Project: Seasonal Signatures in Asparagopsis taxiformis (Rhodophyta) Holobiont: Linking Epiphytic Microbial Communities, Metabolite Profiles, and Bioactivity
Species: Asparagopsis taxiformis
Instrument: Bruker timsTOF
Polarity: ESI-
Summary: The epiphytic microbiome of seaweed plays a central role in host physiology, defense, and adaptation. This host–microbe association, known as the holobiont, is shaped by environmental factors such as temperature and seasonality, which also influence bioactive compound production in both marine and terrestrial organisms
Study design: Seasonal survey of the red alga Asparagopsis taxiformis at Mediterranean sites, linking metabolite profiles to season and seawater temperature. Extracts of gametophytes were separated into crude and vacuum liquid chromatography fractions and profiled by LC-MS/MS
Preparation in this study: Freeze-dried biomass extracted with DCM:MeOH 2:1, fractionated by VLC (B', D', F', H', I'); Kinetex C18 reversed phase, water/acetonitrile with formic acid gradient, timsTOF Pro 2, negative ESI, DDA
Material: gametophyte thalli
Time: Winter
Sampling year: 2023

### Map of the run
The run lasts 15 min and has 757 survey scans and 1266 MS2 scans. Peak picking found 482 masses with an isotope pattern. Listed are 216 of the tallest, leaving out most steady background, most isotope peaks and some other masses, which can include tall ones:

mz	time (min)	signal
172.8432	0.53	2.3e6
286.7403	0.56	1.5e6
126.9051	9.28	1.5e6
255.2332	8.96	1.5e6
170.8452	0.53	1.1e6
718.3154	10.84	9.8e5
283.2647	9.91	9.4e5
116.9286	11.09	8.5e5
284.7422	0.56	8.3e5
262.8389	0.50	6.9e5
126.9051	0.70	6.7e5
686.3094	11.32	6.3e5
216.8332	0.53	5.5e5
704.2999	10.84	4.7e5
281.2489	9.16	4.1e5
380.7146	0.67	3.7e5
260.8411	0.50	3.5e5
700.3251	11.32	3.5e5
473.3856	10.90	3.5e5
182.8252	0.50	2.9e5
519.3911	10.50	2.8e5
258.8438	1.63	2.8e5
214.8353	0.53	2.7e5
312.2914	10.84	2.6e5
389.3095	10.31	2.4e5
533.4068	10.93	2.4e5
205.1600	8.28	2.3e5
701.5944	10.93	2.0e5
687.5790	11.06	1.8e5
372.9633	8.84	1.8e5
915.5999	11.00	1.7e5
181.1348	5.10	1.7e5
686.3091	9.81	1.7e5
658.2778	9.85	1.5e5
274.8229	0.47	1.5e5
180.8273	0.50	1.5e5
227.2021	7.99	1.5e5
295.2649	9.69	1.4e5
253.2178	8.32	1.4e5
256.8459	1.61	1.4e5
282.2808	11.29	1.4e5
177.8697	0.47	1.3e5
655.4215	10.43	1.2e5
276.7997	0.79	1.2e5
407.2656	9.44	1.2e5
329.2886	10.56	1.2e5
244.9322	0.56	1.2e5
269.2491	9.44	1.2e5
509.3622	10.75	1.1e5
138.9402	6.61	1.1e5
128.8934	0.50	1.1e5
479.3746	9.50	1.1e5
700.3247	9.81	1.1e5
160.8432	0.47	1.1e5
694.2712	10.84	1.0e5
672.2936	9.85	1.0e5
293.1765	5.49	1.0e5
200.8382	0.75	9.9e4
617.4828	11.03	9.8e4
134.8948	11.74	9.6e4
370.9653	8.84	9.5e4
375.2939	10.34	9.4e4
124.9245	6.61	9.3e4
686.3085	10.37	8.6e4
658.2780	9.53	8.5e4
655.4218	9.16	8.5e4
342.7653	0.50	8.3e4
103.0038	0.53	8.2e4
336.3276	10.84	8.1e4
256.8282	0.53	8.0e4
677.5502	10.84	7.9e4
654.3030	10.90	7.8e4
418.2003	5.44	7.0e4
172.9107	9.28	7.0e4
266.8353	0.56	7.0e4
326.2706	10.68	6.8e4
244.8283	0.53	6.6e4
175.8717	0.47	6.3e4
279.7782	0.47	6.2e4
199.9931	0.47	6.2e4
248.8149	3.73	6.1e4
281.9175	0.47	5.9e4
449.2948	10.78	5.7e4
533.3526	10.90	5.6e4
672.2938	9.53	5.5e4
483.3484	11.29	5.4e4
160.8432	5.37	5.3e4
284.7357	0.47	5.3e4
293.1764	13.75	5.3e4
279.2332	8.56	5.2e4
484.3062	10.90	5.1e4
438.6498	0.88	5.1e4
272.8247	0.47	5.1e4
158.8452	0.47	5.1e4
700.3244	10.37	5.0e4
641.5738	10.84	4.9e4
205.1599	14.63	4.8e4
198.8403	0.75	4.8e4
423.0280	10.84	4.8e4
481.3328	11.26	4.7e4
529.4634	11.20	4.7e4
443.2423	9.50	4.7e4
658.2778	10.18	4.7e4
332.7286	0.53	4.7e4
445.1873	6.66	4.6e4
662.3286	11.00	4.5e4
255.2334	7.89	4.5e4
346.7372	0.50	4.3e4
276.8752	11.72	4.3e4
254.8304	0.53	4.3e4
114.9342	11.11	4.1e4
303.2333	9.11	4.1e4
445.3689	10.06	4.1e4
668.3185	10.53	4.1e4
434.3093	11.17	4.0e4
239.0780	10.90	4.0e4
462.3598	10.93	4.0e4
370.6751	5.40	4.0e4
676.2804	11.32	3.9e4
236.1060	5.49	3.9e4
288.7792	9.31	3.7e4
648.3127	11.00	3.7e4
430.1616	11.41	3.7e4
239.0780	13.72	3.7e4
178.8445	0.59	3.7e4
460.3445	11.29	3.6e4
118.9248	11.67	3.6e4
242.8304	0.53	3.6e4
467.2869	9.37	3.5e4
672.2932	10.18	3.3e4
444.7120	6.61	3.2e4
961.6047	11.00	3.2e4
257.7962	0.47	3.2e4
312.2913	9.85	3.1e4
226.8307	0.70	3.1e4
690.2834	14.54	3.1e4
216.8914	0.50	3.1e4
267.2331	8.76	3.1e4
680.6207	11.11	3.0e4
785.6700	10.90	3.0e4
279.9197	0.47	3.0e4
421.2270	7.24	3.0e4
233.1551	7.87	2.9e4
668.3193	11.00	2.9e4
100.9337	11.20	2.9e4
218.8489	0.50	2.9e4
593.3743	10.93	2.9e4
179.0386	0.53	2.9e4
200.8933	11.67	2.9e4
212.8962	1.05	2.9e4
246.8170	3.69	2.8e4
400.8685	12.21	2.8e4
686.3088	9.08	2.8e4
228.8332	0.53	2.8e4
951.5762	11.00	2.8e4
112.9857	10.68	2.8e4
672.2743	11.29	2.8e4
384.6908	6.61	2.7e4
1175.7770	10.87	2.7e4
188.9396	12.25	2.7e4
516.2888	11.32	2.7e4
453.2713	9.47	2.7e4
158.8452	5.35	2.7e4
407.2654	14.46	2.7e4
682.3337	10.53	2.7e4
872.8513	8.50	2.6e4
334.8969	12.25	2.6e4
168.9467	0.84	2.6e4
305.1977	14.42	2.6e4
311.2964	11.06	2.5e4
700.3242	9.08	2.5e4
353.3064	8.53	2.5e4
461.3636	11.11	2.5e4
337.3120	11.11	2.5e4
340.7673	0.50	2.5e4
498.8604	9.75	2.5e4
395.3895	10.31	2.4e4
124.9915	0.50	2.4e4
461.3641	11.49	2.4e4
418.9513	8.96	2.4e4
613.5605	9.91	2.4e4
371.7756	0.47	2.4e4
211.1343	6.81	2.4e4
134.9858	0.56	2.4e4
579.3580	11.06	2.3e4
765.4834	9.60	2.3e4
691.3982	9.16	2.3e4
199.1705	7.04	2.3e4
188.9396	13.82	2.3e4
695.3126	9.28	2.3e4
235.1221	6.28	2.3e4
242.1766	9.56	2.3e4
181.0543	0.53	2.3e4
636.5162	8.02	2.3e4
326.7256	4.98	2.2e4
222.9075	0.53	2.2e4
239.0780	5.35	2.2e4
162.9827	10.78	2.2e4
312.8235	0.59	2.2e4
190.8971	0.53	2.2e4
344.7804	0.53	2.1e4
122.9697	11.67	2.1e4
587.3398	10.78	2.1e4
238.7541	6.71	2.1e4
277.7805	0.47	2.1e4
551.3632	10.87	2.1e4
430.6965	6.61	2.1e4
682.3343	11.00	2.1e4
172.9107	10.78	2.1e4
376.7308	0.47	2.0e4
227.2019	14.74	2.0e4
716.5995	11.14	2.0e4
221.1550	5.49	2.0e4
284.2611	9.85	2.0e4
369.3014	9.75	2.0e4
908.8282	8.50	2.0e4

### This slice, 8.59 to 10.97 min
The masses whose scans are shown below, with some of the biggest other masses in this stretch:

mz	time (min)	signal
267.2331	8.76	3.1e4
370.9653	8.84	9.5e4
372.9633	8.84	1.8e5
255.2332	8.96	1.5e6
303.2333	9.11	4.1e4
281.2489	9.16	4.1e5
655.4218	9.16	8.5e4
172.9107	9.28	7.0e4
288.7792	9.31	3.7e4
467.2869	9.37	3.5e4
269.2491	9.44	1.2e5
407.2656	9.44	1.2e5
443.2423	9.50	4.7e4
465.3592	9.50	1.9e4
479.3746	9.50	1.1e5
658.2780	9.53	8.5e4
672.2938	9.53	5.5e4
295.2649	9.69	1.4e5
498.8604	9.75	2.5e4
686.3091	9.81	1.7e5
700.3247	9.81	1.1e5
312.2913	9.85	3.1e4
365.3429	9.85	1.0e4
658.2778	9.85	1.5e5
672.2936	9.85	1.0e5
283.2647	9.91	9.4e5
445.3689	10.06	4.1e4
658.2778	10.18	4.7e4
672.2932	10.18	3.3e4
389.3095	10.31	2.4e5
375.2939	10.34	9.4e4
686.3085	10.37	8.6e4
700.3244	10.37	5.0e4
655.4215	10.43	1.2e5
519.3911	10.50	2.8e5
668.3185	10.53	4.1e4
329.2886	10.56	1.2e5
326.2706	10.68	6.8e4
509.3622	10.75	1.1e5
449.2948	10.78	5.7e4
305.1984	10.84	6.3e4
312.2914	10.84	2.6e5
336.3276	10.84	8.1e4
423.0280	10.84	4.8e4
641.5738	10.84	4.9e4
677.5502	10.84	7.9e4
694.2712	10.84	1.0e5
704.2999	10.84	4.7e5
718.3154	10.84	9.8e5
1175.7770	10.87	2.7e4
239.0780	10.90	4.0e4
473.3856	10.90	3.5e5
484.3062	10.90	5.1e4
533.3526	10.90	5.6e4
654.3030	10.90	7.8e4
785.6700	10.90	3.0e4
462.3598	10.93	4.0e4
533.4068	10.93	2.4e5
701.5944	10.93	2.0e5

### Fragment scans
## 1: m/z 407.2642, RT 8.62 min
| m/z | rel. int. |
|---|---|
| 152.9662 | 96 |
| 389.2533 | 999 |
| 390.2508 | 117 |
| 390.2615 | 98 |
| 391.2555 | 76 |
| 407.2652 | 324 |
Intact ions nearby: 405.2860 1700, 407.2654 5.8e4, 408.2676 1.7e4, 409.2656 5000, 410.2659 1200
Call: Ion formula probably C24H39O3S-. A better scan would help confirm this.
Assigned peaks:
- 389.2533 C24H37O2S- loss of H2O
- 407.2652 C24H39O3S- (precursor)

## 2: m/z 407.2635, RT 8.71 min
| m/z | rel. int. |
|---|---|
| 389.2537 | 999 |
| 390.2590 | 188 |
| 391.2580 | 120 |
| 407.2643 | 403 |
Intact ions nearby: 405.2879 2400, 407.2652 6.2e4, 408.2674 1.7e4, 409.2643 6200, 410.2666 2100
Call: Ion formula probably C20H39O8-. A better scan would help confirm this.
Assigned peaks:
- 389.2537 C20H37O7- loss of H2O
- 407.2643 C20H39O8- (precursor)

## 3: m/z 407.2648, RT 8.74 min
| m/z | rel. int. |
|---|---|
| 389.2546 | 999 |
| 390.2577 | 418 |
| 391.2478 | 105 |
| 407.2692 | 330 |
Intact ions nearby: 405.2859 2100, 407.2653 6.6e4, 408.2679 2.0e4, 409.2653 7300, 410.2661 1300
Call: Ion formula probably C20H39O8-. A better scan would help confirm this.
Assigned peaks:
- 389.2546 C20H37O7- loss of H2O
- 407.2692 C20H39O8- (precursor)

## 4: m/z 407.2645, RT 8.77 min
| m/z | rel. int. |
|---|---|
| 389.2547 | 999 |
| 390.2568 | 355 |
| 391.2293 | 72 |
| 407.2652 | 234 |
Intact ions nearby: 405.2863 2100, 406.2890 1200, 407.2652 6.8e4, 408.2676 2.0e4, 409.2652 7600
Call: Ion formula probably C20H39O8-. A better scan would help confirm this.
Assigned peaks:
- 389.2547 C20H37O7- loss of H2O
- 407.2652 C20H39O8- (precursor)

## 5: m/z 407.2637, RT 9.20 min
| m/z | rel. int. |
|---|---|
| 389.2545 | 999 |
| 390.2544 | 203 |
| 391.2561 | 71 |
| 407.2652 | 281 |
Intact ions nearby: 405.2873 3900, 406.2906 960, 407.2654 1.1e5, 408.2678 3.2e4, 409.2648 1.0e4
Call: The ion is C20H39O8-. A better scan would help confirm this.
Assigned peaks:
- 389.2545 C20H37O7- loss of H2O
- 407.2652 C20H39O8- (precursor)

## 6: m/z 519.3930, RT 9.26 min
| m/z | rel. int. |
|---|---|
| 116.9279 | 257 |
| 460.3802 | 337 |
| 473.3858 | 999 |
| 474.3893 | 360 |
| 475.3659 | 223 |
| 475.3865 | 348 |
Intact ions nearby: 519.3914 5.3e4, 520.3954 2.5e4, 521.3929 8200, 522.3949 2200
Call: The ion is C28H55O8-. A better scan would help confirm this.

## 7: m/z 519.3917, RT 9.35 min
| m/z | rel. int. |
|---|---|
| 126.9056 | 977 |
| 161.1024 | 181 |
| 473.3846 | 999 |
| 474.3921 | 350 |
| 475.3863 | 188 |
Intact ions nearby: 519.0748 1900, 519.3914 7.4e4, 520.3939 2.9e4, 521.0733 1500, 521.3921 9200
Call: Ion formula probably C28H55O8-.
Assigned peaks:
- 473.3846 C27H53O6- loss of CH2O2

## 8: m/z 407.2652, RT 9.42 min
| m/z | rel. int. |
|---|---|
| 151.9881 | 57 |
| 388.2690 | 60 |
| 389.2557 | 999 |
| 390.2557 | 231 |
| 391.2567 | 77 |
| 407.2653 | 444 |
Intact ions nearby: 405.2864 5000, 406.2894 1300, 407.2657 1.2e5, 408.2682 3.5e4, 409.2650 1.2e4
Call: Ion formula probably C20H39O8-. A better scan would help confirm this.
Assigned peaks:
- 389.2557 C20H37O7- loss of H2O
- 407.2653 C20H39O8- (precursor)

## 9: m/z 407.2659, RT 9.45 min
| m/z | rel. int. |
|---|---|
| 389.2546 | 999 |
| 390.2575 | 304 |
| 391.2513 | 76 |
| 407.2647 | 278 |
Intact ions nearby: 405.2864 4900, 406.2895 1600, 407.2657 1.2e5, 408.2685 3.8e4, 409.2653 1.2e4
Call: Ion formula probably C20H39O8-. A better scan would help confirm this.
Assigned peaks:
- 389.2546 C20H37O7- loss of H2O
- 407.2647 C20H39O8- (precursor)

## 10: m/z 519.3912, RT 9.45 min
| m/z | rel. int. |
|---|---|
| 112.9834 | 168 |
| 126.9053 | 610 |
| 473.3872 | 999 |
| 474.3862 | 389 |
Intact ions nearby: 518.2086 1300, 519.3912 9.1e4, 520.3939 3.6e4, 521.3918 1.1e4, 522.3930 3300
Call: Ion formula probably C28H55O8-. Some main peaks are unassigned, so the spectrum may be mixed.

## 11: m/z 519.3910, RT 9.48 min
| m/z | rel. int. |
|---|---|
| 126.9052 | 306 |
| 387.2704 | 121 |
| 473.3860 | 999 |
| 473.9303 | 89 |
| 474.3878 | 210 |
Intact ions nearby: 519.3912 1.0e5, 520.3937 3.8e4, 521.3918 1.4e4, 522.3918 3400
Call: Ion formula probably C28H55O8-.
Assigned peaks:
- 473.3860 C27H53O6- loss of CH2O2

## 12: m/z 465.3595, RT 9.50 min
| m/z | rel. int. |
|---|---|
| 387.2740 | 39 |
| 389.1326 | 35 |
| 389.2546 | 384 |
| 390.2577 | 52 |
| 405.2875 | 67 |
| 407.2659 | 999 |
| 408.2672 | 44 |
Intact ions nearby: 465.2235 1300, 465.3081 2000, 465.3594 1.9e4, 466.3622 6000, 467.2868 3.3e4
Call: Ion formula probably C28H49O5-. Another ion of the same compound would help confirm this. Some main peaks are unassigned, so the spectrum may be mixed.

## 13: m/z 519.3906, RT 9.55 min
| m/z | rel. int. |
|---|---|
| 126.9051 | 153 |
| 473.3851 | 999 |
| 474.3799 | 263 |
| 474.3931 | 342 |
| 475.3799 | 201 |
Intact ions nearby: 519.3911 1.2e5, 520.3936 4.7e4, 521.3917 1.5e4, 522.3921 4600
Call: Ion formula probably C28H55O8-.
Assigned peaks:
- 473.3851 C27H53O6- loss of CH2O2

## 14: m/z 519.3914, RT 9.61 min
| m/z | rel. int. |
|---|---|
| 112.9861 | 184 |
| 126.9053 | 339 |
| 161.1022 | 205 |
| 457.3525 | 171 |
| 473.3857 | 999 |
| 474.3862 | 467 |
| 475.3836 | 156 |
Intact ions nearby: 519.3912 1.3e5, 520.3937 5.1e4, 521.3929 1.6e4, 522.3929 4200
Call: The ion is C28H55O8-. A better scan would help confirm this. Some main peaks are unassigned, so the spectrum may be mixed.

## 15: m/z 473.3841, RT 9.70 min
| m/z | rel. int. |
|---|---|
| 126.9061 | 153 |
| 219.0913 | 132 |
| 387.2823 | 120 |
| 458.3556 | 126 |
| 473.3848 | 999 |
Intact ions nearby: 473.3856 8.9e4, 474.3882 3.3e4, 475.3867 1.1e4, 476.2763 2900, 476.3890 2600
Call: Ion formula probably C27H53O6-. Another ion of the same compound would help confirm this.

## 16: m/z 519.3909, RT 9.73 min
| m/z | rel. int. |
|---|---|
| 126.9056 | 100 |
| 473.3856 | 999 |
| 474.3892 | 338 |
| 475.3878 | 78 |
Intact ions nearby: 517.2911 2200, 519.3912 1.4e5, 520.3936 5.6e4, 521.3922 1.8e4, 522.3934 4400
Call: The ion is C28H55O8-. A better scan would help confirm this.
Assigned peaks:
- 473.3856 C27H53O6- loss of CH2O2

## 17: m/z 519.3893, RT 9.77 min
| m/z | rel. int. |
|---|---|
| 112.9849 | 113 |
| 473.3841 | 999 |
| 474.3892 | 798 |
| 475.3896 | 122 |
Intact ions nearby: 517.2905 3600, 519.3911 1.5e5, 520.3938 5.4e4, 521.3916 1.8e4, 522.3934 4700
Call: The ion is C28H55O8-. A better scan would help confirm this.

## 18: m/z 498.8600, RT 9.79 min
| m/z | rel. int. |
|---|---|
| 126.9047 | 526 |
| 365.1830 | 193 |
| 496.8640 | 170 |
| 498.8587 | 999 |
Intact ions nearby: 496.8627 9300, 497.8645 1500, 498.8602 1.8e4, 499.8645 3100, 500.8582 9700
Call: Reads as inorganic or metal-containing ion. A better scan would help confirm this.

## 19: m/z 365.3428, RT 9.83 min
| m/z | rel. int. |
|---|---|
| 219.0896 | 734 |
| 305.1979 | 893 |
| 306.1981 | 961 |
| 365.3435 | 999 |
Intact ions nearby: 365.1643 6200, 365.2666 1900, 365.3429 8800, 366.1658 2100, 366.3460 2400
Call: Ion formula probably C24H45O2-. Some main peaks are unassigned, so the spectrum may be mixed.

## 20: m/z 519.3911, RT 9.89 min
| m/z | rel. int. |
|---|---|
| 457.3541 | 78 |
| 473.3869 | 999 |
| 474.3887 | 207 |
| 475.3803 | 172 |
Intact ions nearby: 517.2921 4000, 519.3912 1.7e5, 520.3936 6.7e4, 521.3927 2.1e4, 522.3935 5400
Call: Ion formula probably C28H55O8-.
Assigned peaks:
- 457.3541 C26H49O6- loss of C2H6O2
- 473.3869 C27H53O6- loss of CH2O2

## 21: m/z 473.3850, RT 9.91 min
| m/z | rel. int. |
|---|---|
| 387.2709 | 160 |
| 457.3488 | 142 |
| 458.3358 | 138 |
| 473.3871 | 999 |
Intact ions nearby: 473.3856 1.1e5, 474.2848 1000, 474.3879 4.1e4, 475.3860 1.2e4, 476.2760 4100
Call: Ion formula probably C27H53O6-. Another ion of the same compound would help confirm this.

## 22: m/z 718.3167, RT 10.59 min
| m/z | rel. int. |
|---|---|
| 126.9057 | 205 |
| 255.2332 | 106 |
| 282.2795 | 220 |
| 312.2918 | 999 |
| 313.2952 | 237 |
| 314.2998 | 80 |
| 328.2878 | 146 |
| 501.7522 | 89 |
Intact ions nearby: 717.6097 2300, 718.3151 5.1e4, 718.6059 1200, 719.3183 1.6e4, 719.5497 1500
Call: Formula C37H43F2N7O6 ([M-H]-), rings plus double bonds: 19. No structure assigned.
Assigned peaks:
- 255.2332 C16H31O2-

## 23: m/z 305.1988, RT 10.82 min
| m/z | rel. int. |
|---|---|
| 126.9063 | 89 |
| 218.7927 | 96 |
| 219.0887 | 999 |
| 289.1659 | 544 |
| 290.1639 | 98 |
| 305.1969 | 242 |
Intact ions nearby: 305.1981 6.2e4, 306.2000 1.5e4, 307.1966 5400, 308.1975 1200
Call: Ion formula probably C15H29O6-. A better scan would help confirm this.

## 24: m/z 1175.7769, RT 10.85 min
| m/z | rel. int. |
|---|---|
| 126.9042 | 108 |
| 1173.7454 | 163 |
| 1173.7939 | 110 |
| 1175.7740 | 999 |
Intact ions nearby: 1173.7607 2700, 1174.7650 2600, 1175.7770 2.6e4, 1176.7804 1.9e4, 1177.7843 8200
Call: The ion is C73H107O12-. A better scan would help confirm this.

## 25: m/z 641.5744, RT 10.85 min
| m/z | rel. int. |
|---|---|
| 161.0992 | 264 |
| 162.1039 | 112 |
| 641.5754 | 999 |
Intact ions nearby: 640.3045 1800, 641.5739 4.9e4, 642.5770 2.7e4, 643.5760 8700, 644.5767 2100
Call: Ion formula probably C39H77O6-. A better scan would help confirm this.

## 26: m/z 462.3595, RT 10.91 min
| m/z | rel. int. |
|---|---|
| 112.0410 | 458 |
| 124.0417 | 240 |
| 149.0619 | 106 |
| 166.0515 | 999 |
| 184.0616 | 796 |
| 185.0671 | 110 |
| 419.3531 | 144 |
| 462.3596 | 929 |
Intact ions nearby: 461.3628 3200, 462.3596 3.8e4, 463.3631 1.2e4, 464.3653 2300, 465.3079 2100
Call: Ion formula probably C28H48NO4-.
Assigned peaks:
- 112.0410 C5H6NO2-
- 166.0515 C8H8NO3-
- 184.0616 C8H10NO4-
- 419.3531 C27H47O3- loss of HNCO
- 462.3596 C28H48NO4- (precursor)

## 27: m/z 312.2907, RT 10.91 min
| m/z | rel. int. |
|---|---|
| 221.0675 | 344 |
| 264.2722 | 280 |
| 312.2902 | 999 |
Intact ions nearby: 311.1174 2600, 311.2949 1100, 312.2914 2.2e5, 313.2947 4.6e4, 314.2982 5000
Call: The ion is C19H38NO2-. A better scan would help confirm this.

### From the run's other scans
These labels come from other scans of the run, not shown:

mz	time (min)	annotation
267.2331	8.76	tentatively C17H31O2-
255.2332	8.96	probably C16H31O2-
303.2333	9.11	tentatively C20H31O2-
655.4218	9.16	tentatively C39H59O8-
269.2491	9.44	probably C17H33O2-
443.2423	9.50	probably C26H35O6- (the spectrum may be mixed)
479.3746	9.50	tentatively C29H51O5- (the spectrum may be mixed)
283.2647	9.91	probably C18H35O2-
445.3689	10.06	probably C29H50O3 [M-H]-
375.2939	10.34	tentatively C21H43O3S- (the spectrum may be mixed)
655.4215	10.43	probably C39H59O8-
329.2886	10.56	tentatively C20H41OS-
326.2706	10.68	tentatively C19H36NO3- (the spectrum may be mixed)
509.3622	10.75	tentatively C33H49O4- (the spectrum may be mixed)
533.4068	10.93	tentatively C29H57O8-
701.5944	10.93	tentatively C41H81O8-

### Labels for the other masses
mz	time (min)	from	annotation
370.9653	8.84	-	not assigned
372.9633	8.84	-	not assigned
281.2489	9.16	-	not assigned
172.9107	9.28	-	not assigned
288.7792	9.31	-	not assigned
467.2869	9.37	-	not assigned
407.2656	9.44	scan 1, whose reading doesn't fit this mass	not assigned
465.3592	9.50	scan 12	tentatively C28H49O5- (the spectrum may be mixed)
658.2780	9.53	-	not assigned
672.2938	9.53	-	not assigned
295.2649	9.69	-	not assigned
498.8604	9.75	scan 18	probably an inorganic or metal-containing ion
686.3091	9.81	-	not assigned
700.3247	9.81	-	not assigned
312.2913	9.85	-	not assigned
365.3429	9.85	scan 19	tentatively C24H45O2- (the spectrum may be mixed)
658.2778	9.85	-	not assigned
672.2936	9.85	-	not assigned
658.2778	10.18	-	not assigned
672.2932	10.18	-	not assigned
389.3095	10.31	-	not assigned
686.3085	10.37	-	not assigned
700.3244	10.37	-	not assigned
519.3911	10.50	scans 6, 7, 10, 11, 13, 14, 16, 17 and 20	probably C28H55O8-
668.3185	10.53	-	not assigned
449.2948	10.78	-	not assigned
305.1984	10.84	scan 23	tentatively C15H29O6-
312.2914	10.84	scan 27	probably C19H38NO2-
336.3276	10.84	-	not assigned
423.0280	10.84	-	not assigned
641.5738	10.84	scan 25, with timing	probably [M-H]- of the molecule that gives 701.5944 (tentatively C39H78O6)
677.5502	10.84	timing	probably [M+Cl]- of the molecule that gives 701.5944 (tentatively C39H78O6)
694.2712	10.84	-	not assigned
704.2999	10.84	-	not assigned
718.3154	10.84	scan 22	probably C37H43F2N7O6 [M-H]-
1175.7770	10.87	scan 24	probably C73H107O12-
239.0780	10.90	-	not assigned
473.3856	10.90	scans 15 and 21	tentatively C27H53O6-
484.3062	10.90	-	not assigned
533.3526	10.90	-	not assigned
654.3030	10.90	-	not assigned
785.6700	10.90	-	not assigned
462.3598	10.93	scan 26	tentatively C28H48NO4-

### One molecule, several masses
- At 10.93 min, 3 masses probably come from one molecule, C39H78O6: 701.5944 [M+CH3COO]-, 641.5738 [M-H]- and 677.5502 [M+Cl]-.